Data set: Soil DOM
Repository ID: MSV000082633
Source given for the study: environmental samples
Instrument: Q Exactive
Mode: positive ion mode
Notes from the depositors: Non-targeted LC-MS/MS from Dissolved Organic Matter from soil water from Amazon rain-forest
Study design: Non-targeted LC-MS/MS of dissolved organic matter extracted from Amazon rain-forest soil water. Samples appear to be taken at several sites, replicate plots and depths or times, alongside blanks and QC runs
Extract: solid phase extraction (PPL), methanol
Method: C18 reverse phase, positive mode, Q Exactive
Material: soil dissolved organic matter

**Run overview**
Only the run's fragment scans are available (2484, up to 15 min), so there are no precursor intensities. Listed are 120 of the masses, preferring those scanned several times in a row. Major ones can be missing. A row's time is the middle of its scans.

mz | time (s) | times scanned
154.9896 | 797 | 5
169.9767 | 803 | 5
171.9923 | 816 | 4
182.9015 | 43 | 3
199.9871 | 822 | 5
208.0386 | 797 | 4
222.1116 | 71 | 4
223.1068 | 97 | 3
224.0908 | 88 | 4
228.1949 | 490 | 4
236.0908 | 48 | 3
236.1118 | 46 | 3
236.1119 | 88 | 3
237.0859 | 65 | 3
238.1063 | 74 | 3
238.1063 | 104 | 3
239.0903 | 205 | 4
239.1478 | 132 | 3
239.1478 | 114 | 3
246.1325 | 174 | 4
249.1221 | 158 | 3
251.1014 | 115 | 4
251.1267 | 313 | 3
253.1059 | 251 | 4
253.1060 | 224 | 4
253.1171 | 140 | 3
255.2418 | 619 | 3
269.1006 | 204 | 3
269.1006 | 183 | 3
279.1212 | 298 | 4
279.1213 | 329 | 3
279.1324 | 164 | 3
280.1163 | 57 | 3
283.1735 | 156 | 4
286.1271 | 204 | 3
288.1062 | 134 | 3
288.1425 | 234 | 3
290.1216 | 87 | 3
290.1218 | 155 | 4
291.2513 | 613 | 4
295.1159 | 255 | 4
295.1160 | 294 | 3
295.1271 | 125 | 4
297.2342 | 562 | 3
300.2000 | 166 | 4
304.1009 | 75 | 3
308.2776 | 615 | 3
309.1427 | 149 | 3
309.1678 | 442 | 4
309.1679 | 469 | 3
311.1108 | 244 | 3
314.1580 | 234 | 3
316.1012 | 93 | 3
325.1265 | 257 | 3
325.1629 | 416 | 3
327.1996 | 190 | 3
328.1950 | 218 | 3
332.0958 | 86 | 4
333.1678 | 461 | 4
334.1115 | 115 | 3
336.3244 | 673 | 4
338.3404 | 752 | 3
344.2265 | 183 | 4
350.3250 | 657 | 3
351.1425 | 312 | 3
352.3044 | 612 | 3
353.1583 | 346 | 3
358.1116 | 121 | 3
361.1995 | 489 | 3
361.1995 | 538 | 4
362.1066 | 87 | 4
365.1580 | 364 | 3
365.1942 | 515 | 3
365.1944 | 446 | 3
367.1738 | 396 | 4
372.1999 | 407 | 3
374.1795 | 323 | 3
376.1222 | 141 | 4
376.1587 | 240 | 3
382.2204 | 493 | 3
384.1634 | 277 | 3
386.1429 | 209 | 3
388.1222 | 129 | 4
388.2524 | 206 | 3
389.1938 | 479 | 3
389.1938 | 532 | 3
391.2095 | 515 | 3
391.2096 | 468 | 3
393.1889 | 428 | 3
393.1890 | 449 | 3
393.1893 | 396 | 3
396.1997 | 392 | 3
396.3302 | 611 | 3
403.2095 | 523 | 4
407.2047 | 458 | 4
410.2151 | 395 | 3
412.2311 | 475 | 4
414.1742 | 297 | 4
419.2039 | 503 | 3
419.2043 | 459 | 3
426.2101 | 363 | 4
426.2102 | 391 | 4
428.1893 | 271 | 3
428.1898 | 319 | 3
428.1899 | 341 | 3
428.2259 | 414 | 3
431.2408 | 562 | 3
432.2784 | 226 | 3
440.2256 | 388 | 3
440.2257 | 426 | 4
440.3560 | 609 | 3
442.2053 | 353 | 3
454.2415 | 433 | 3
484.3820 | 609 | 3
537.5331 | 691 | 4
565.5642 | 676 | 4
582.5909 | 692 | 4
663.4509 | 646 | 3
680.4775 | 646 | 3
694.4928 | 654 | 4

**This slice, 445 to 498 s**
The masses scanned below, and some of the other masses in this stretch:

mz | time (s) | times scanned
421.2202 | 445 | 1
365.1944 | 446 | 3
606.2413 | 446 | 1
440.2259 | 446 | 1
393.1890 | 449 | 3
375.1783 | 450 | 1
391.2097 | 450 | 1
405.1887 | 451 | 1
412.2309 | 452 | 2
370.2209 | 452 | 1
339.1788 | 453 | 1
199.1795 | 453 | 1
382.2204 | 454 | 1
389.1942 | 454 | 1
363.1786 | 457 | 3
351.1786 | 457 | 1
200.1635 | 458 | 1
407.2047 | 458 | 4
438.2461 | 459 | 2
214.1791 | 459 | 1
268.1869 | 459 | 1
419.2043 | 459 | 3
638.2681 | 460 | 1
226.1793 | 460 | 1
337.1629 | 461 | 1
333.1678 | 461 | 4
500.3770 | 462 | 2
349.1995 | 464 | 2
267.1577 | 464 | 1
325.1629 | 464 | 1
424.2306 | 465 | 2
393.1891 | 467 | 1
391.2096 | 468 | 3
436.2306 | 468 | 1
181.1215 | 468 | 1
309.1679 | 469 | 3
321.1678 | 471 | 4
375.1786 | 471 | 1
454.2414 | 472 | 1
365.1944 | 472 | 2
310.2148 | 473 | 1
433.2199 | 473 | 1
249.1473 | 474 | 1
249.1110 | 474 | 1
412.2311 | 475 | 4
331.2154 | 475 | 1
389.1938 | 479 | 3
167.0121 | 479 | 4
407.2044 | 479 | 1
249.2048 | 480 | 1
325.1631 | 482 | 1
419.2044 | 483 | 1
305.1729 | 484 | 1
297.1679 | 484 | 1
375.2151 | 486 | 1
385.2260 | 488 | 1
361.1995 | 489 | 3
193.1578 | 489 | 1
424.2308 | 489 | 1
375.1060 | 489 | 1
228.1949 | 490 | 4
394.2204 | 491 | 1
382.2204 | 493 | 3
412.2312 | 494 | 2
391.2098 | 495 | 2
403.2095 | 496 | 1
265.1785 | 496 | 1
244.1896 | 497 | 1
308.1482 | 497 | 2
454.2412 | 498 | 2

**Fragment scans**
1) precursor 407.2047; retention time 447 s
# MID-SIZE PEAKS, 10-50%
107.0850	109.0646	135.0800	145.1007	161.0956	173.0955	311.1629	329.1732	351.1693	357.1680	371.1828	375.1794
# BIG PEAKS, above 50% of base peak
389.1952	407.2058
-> Peaks explained: 389.1952 C22H29O6+, 371.1828 C22H27O5+, 329.1732 C20H25O4+, 311.1629 C20H23O3+, 135.0800 C9H11O+, 109.0646 C7H9O+. Ion C22H31O7+, likely [M+H]+ of C22H30O7; structure open. Confidence 0.83.

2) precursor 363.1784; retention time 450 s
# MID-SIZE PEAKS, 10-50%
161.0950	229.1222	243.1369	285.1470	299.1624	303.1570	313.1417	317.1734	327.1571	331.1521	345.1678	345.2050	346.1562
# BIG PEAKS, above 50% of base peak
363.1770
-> Losses from the precursor: H2O to 345.1678, CH4O to 331.1521, CH2O2 to 317.1734, C2H4O2 to 303.1570. Peaks explained: 345.1678 C20H25O5+, 331.1521 C19H23O5+. Ion C20H27O6+, likely [M+H]+ of C20H26O6; structure open. Confidence 0.83.
Ranked candidates for C20H26O6 [M+H]+:
- 0.08 COC1=C(C)C2CC(=O)OC3CC4CCC(O)C(=O)C4(C)C(C1=O)C32C
- 0.04 Norcembrene 5, C=C(C)C1CC=C(C(=O)OC)CC(=O)CC2(C)CC(=O)C(CC(=O)C1)O2
- 0.88 something else

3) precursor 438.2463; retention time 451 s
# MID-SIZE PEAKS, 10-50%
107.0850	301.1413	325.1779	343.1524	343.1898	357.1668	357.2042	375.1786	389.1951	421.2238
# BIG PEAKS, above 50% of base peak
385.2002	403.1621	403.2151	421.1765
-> Peaks explained: 385.2002 C23H29O5+, 357.2042 C22H29O4+, 343.1524 C20H23O5+, 325.1779 C21H25O3+. Ion C23H36NO7+, likely [M+NH4]+ of C23H32O7; structure open. Confidence 0.96.

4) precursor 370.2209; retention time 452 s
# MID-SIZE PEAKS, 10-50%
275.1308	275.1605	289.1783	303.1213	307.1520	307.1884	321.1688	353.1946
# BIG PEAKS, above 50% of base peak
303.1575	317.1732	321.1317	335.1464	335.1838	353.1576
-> Fragment formulas: 335.1838 C19H27O5+, 317.1732 C19H25O4+, 303.1575 C18H23O4+. Ion formula C19H32NO6+; adduct and structure open. Confidence 0.95.

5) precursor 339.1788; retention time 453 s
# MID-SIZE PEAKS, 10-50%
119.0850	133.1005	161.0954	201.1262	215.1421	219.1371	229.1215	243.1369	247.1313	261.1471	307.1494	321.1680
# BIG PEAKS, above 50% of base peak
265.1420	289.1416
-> Peaks explained: 289.1416 C17H21O4+, 265.1420 C15H21O4+, 261.1471 C16H21O3+, 243.1369 C16H19O2+. Ion C18H27O6+, likely [M+H]+ of C18H26O6; structure open. Confidence 0.94.

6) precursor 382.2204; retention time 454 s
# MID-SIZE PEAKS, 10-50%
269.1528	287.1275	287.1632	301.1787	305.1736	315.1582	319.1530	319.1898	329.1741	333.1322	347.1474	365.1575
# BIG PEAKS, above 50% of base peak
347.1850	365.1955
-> Assigned ions: 365.1955 C20H29O6+, 347.1850 C20H27O5+. Ion C20H32NO6+, likely [M+NH4]+ of C20H28O6; structure open. Confidence 0.97.

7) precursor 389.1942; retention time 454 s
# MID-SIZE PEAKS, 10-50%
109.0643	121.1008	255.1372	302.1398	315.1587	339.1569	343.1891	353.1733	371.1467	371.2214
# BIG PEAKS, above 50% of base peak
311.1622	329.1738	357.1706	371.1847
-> Comes out with scan 1, and together they fit one molecule, C22H30O7, as [M+H]+ there and [M+H-H2O]+ here. Going by this scan only: Losses from the precursor: H2O to 371.1847, 2 H2O to 353.1733, CH2O2 to 343.1891, C2H4O2 to 329.1738. Fragments: 371.1847 C22H27O5+, 329.1738 C20H25O4+. Tentatively Quassin, COC1=CC(C)C2CC3OC(=O)CC4C(C)=C(OC)C(=O)C(C2(C)C1=O)C34C (C22H28O6, [M+H]+). Confidence 0.58.
Ranked candidates for C22H28O6 [M+H]+:
- 0.58 Quassin, COC1=CC(C)C2CC3OC(=O)CC4C(C)=C(OC)C(=O)C(C2(C)C1=O)C34C
- 0.14 COC1=CC(C)C2CC3OC(=O)C=C4C(C)C5OCOC5C(C43C)C2(C)C1=O
- 0.06 COC1=CC(C)C2CC3OC(=O)CC4C(C)=C(CO)C(=O)C(C2(C)C1=O)C34C
- 0.22 something else

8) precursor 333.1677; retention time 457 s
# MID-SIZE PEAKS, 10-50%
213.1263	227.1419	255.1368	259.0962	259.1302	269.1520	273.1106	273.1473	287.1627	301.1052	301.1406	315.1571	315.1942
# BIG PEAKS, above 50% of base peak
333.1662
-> Losses from the precursor: H2O to 315.1571, CH4O to 301.1406, CH2O2 to 287.1627, C2H4O2 to 273.1473.

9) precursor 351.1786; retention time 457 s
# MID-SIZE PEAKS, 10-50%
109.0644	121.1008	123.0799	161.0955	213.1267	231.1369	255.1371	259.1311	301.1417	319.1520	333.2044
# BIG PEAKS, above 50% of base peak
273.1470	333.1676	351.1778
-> Peaks explained: 333.1676 C19H25O5+, 273.1470 C17H21O3+. Ion C19H27O6+, likely [M+H]+ of C19H26O6; structure open. Confidence 0.88.

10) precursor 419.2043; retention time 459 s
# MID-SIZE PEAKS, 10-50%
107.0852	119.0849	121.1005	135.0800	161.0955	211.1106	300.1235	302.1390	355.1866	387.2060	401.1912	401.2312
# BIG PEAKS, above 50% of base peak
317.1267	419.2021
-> Fragments with one fitting formula: 135.0800 C9H11O+, 121.1005 C9H13+, 119.0849 C9H11+, 107.0852 C8H11+.

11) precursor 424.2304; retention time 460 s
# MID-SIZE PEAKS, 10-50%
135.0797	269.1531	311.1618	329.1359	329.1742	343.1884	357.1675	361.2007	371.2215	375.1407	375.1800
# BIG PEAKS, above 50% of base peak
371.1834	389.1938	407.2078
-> Peaks explained: 389.1938 C22H29O6+, 371.1834 C22H27O5+, 329.1742 C20H25O4+. Ion C22H34NO7+, likely [M+NH4]+ of C22H30O7; structure open. Confidence 0.93.

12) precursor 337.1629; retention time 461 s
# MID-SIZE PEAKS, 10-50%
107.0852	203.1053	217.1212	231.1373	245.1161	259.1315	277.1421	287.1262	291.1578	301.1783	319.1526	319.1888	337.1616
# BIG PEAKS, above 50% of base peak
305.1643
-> Losses from the precursor: H2O to 319.1526, CH2O2 to 291.1578, C2H4O2 to 277.1421. Ion C18H25O6+, likely [M+H]+ of C18H24O6; structure open. Confidence 0.78.
Ranked candidates for C18H24O6 [M+H]+:
- 0.18 COC(=O)C12CC3(C)CC(C=C(C)C(=O)O)(CC(C(=O)O)(C3)C1)C2
- 0.04 COC1OC(=O)C=C2C3(C)CCCC(C)(C(C)=O)C3C(O)C3OC213
- 0.78 something else

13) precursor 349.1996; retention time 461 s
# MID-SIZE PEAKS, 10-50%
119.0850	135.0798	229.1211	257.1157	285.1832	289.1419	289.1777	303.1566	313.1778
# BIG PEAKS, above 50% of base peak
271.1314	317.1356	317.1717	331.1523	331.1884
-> Losses from the precursor: H2O to 331.1884, 2 H2O to 313.1778, C2H4O2 to 289.1777, CH2O2 + H2O to 285.1832. Fragments with one fitting formula: 135.0798 C9H11O+, 119.0850 C9H11+.

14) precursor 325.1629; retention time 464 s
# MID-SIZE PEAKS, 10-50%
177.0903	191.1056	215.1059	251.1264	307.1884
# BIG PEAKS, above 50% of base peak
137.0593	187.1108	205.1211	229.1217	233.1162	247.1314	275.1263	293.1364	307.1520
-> Assigned product ions: 293.1364 C16H21O5+, 275.1263 C16H19O4+, 247.1314 C15H19O3+, 233.1162 C14H17O3+, 205.1211 C13H17O2+, 187.1108 C13H15O+. Ion C17H25O6+, likely [M+H]+ of C17H24O6; structure open. Confidence 0.83.

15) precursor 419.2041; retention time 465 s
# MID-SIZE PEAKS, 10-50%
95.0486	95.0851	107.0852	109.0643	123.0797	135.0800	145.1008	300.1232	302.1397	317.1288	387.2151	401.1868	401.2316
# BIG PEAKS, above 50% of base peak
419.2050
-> Ion formula probably C23H31O7+. A better scan would help confirm this. Confidence 0.76.

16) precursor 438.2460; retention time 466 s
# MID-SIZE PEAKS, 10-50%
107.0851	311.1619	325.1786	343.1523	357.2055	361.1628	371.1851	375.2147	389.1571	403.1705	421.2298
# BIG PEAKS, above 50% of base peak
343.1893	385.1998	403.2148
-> Fragments: 385.1998 C23H29O5+, 357.2055 C22H29O4+, 343.1893 C21H27O4+, 107.0851 C8H11+. Ion C23H36NO7+, likely [M+NH4]+ of C23H32O7; structure open. Confidence 0.93.

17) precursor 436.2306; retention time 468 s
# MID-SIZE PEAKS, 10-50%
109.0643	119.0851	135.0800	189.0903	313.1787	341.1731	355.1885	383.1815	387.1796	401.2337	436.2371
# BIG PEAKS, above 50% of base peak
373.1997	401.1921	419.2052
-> Losses from the precursor: NH3 to 419.2052. Fragments: 419.2052 C23H31O7+, 387.1796 C22H27O6+, 373.1997 C22H29O5+, 341.1731 C21H25O4+. Ion C23H34NO7+, likely [M+NH4]+ of C23H30O7; structure open. Confidence 0.93.

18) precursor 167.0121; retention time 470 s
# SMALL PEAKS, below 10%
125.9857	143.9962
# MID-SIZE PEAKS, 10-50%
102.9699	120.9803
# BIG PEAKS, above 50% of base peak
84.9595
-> Reads as inorganic or metal-containing ion. Confidence 0.80.

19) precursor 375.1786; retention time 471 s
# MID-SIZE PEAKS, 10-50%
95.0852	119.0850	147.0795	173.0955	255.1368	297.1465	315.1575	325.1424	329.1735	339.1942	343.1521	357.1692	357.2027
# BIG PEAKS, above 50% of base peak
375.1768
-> Fragments: 357.1692 C21H25O5+, 343.1521 C20H23O5+, 297.1465 C19H21O3+. Ion formula C21H27O6+; adduct and structure open. Confidence 1.00.

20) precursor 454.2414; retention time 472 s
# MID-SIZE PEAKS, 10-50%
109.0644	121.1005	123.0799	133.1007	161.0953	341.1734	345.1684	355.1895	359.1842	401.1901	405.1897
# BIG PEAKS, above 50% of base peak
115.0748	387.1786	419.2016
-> Peaks explained: 387.1786 C22H27O6+, 345.1684 C20H25O5+, 341.1734 C21H25O4+, 123.0799 C8H11O+, 115.0748 C6H11O2+, 109.0644 C7H9O+. Ion formula probably C23H36NO8+. Confidence 0.86.

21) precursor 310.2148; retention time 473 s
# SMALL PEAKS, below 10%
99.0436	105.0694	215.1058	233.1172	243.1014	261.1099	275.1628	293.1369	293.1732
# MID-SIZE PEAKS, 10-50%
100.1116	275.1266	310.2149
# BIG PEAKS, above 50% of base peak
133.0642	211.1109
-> Candidate ion formulas, none certain: C21H28NO+ 0.53. If right, neutral C21H27NO, [M+H]+. Assuming C21H28NO+: peaks explained: 211.1109 C15H15O+, 133.0642 C9H9O+, 105.0694 C8H9+, 100.1116 C6H14N+.

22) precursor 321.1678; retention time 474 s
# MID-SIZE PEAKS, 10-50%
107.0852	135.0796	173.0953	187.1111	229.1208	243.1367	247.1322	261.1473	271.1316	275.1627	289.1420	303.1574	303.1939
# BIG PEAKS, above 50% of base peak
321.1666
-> Assigned ions: 303.1574 C18H23O4+, 289.1420 C17H21O4+, 243.1367 C16H19O2+. Ion formula C18H25O5+; adduct and structure open. Confidence 1.00.

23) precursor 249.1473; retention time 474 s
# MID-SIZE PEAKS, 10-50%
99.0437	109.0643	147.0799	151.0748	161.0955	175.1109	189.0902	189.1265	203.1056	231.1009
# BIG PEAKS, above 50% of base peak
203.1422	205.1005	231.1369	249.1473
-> Losses from the precursor: H2O to 231.1369, CH2O2 to 203.1422, C2H6O to 203.1056, C2H4O2 to 189.1265. Fragments: 231.1369 C15H19O2+, 203.1422 C14H19O+. Ion formula C15H21O3+; adduct and structure open. Confidence 1.00.

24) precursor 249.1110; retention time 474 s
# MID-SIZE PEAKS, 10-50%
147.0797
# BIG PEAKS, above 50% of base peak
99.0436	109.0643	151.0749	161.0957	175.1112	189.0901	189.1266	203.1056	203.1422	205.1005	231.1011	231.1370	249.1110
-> Losses from the precursor: H2O to 231.1011, CH2O2 to 203.1056, C2H4O2 to 189.0901, C2H2O3 to 175.1112. Fragments: 189.0901 C12H13O2+, 175.1112 C12H15O+, 161.0957 C11H13O+, 151.0749 C9H11O2+, 109.0643 C7H9O+, 99.0436 C5H7O2+. Ion formula probably C14H17O4+. Confidence 0.63.

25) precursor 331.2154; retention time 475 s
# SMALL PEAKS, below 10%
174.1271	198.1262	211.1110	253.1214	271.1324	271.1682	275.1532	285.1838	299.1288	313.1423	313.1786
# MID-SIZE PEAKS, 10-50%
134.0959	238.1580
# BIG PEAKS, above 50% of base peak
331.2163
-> Peaks explained: 238.1580 C17H20N+, 134.0959 C9H12N+. Ion C23H27N2+, likely [M+H]+ of C23H26N2; structure open. Confidence 0.87.

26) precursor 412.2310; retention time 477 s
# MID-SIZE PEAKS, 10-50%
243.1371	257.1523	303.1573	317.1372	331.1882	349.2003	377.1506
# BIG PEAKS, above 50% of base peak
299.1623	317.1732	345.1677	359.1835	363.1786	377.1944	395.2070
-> Fragments: 377.1944 C21H29O6+, 345.1677 C20H25O5+. Ion C21H34NO7+, likely [M+NH4]+ of C21H30O7; structure open. Confidence 0.92.

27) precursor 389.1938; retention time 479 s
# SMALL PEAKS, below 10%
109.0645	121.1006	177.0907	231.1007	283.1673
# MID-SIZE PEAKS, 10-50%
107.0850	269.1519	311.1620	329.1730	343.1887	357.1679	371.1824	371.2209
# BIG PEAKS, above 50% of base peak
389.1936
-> Losses from the precursor: H2O to 371.1824, CH4O to 357.1679, CH2O2 to 343.1887, C2H4O2 to 329.1730. Peaks explained: 357.1679 C21H25O5+, 343.1887 C21H27O4+, 329.1730 C20H25O4+, 311.1620 C20H23O3+. Ion formula C22H29O6+; adduct and structure open. Confidence 1.00.

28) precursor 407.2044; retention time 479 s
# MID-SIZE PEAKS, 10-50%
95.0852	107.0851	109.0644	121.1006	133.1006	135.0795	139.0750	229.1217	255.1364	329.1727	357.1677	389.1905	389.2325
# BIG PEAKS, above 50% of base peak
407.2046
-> Peaks explained: 357.1677 C21H25O5+, 329.1727 C20H25O4+, 135.0795 C9H11O+, 133.1006 C10H13+. Ion C22H31O7+, likely [M+H]+ of C22H30O7; structure open. Confidence 0.83.

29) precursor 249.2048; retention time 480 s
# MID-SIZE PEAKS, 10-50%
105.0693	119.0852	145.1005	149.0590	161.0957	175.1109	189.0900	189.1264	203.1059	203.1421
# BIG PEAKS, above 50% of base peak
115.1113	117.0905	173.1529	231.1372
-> Ion formula C13H29O4+; adduct and structure open. A better scan would help confirm this.

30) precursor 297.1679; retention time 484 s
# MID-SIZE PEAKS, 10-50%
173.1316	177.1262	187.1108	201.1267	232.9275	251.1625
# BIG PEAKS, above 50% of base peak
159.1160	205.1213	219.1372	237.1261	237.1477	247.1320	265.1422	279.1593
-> Fragment formulas: 265.1422 C15H21O4+, 247.1320 C15H19O3+, 237.1477 C14H21O3+, 219.1372 C14H19O2+, 205.1213 C13H17O2+, 159.1160 C12H15+. Ion formula C16H25O5+; adduct and structure open. Confidence 1.00.

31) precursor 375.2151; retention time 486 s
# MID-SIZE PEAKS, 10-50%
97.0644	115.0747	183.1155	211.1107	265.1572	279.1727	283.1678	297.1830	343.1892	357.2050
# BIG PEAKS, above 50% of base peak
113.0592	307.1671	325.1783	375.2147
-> Fragment formulas: 325.1783 C21H25O3+, 307.1671 C21H23O2+, 113.0592 C6H9O2+. Ion formula C22H31O5+; adduct and structure open. Confidence 1.00.

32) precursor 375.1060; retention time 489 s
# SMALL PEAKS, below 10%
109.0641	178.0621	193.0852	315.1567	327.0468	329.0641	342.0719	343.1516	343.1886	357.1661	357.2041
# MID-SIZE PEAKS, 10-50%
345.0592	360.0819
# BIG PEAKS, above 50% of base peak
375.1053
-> Losses from the precursor: C2H6O to 329.0641. Fragments: 345.0592 C17H13O8+, 329.0641 C17H13O7+, 193.0852 C11H13O3+, 109.0641 C7H9O+. Ion C19H19O8+, likely [M+H]+ of C19H18O8; structure open. Confidence 0.78. Likely class: Flavonoids.
Ranked candidates for C19H18O8 [M+H]+:
- 0.06 Ternatin, COc1cc(-c2oc3c(OC)c(OC)cc(O)c3c(=O)c2OC)ccc1O
- 0.05 skullcapflavone II, COc1cccc(O)c1-c1cc(=O)c2c(O)c(OC)c(OC)c(OC)c2o1
- 0.89 something else

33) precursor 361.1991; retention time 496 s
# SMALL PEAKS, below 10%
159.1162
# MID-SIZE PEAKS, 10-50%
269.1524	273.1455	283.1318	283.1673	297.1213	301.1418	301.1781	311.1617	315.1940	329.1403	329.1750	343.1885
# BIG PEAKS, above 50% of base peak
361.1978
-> Peaks explained: 343.1885 C21H27O4+, 301.1418 C18H21O4+, 283.1318 C18H19O3+. Ion formula C21H29O5+; adduct and structure open. Confidence 1.00.

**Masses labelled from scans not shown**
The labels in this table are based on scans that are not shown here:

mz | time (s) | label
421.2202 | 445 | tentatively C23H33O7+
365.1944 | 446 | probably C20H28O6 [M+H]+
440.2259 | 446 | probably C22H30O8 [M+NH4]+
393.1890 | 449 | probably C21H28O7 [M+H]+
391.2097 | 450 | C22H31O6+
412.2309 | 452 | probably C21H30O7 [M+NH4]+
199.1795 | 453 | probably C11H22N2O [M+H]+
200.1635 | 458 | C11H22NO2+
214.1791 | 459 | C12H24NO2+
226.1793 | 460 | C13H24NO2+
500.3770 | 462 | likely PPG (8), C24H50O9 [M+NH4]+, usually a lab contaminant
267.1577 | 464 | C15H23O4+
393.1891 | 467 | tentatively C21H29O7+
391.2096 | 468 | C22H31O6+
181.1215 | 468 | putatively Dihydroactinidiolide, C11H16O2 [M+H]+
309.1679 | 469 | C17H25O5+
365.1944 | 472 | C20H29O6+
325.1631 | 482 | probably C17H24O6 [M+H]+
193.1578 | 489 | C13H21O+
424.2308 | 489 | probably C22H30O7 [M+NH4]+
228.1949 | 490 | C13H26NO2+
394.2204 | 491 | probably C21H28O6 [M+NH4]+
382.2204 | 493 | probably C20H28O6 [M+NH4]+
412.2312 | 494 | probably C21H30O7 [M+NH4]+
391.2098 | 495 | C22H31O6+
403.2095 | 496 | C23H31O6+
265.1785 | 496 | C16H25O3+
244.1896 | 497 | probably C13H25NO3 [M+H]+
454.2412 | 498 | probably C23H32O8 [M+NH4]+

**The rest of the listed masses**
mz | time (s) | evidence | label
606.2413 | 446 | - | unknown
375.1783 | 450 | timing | probably [M+H-H2O]+ of the molecule that gives 393.1890 (C21H28O7)
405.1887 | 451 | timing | probably [M+H-H2O]+ of the molecule that gives 440.2259 (C22H30O8)
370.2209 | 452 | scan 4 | C19H32NO6+
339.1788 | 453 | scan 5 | probably C18H26O6 [M+H]+
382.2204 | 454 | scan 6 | probably C20H28O6 [M+NH4]+
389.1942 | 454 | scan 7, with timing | tentatively Quassin, C22H28O6 [M+H]+, though it may just be [M+H-H2O]+ of the molecule that gives 407.2047 (C22H30O7)
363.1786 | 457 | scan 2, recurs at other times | probably C20H26O6 [M+H]+ (perhaps background, or a peak's tail)
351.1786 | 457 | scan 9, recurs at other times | probably C19H26O6 [M+H]+ (perhaps background, or a peak's tail)
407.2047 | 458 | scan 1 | probably C22H30O7 [M+H]+
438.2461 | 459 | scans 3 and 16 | probably C23H32O7 [M+NH4]+
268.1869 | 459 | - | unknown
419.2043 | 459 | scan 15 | tentatively C23H31O7+
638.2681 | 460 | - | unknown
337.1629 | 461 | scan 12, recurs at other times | probably C18H24O6 [M+H]+ (perhaps background, or a peak's tail)
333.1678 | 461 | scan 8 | unknown
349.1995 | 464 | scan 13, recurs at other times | unknown (perhaps background, or a peak's tail)
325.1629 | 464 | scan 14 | probably C17H24O6 [M+H]+
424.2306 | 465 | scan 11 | probably C22H30O7 [M+NH4]+
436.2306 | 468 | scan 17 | probably C23H30O7 [M+NH4]+
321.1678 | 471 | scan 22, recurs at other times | C18H25O5+ (perhaps background, or a peak's tail)
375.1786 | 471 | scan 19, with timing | C21H27O6+, though it may just be [M+2Na-H]+ of the molecule that gives 331.2154 (C23H26N2)
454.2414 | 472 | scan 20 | tentatively C23H36NO8+
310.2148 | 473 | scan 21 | unknown
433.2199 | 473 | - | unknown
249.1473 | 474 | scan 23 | C15H21O3+
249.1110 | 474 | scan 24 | tentatively C14H17O4+
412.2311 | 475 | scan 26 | probably C21H30O7 [M+NH4]+
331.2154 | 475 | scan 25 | probably C23H26N2 [M+H]+
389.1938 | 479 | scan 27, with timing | probably [M+H-H2O]+ of the molecule that gives 407.2044 (C22H30O7)
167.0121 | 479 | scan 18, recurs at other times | probably an inorganic or metal-containing ion (perhaps background, or a peak's tail)
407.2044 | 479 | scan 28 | probably C22H30O7 [M+H]+
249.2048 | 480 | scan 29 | probably C13H29O4+
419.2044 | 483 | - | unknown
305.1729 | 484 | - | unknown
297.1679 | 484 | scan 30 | C16H25O5+
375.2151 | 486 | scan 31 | C22H31O5+
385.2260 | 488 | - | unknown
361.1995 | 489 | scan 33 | C21H29O5+
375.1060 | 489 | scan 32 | probably C19H18O8 [M+H]+
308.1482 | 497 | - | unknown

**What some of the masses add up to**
- At 446 s, 2 masses probably come from one molecule, C22H30O8: 440.2259 [M+NH4]+ and 405.1887 [M+H-H2O]+.
- At 449 s, 2 masses probably come from one molecule, C21H28O7: 393.1890 [M+H]+ and 375.1783 [M+H-H2O]+.
- At 479 s, 2 masses probably come from one molecule, C22H30O7: 407.2044 [M+H]+ and 389.1938 [M+H-H2O]+.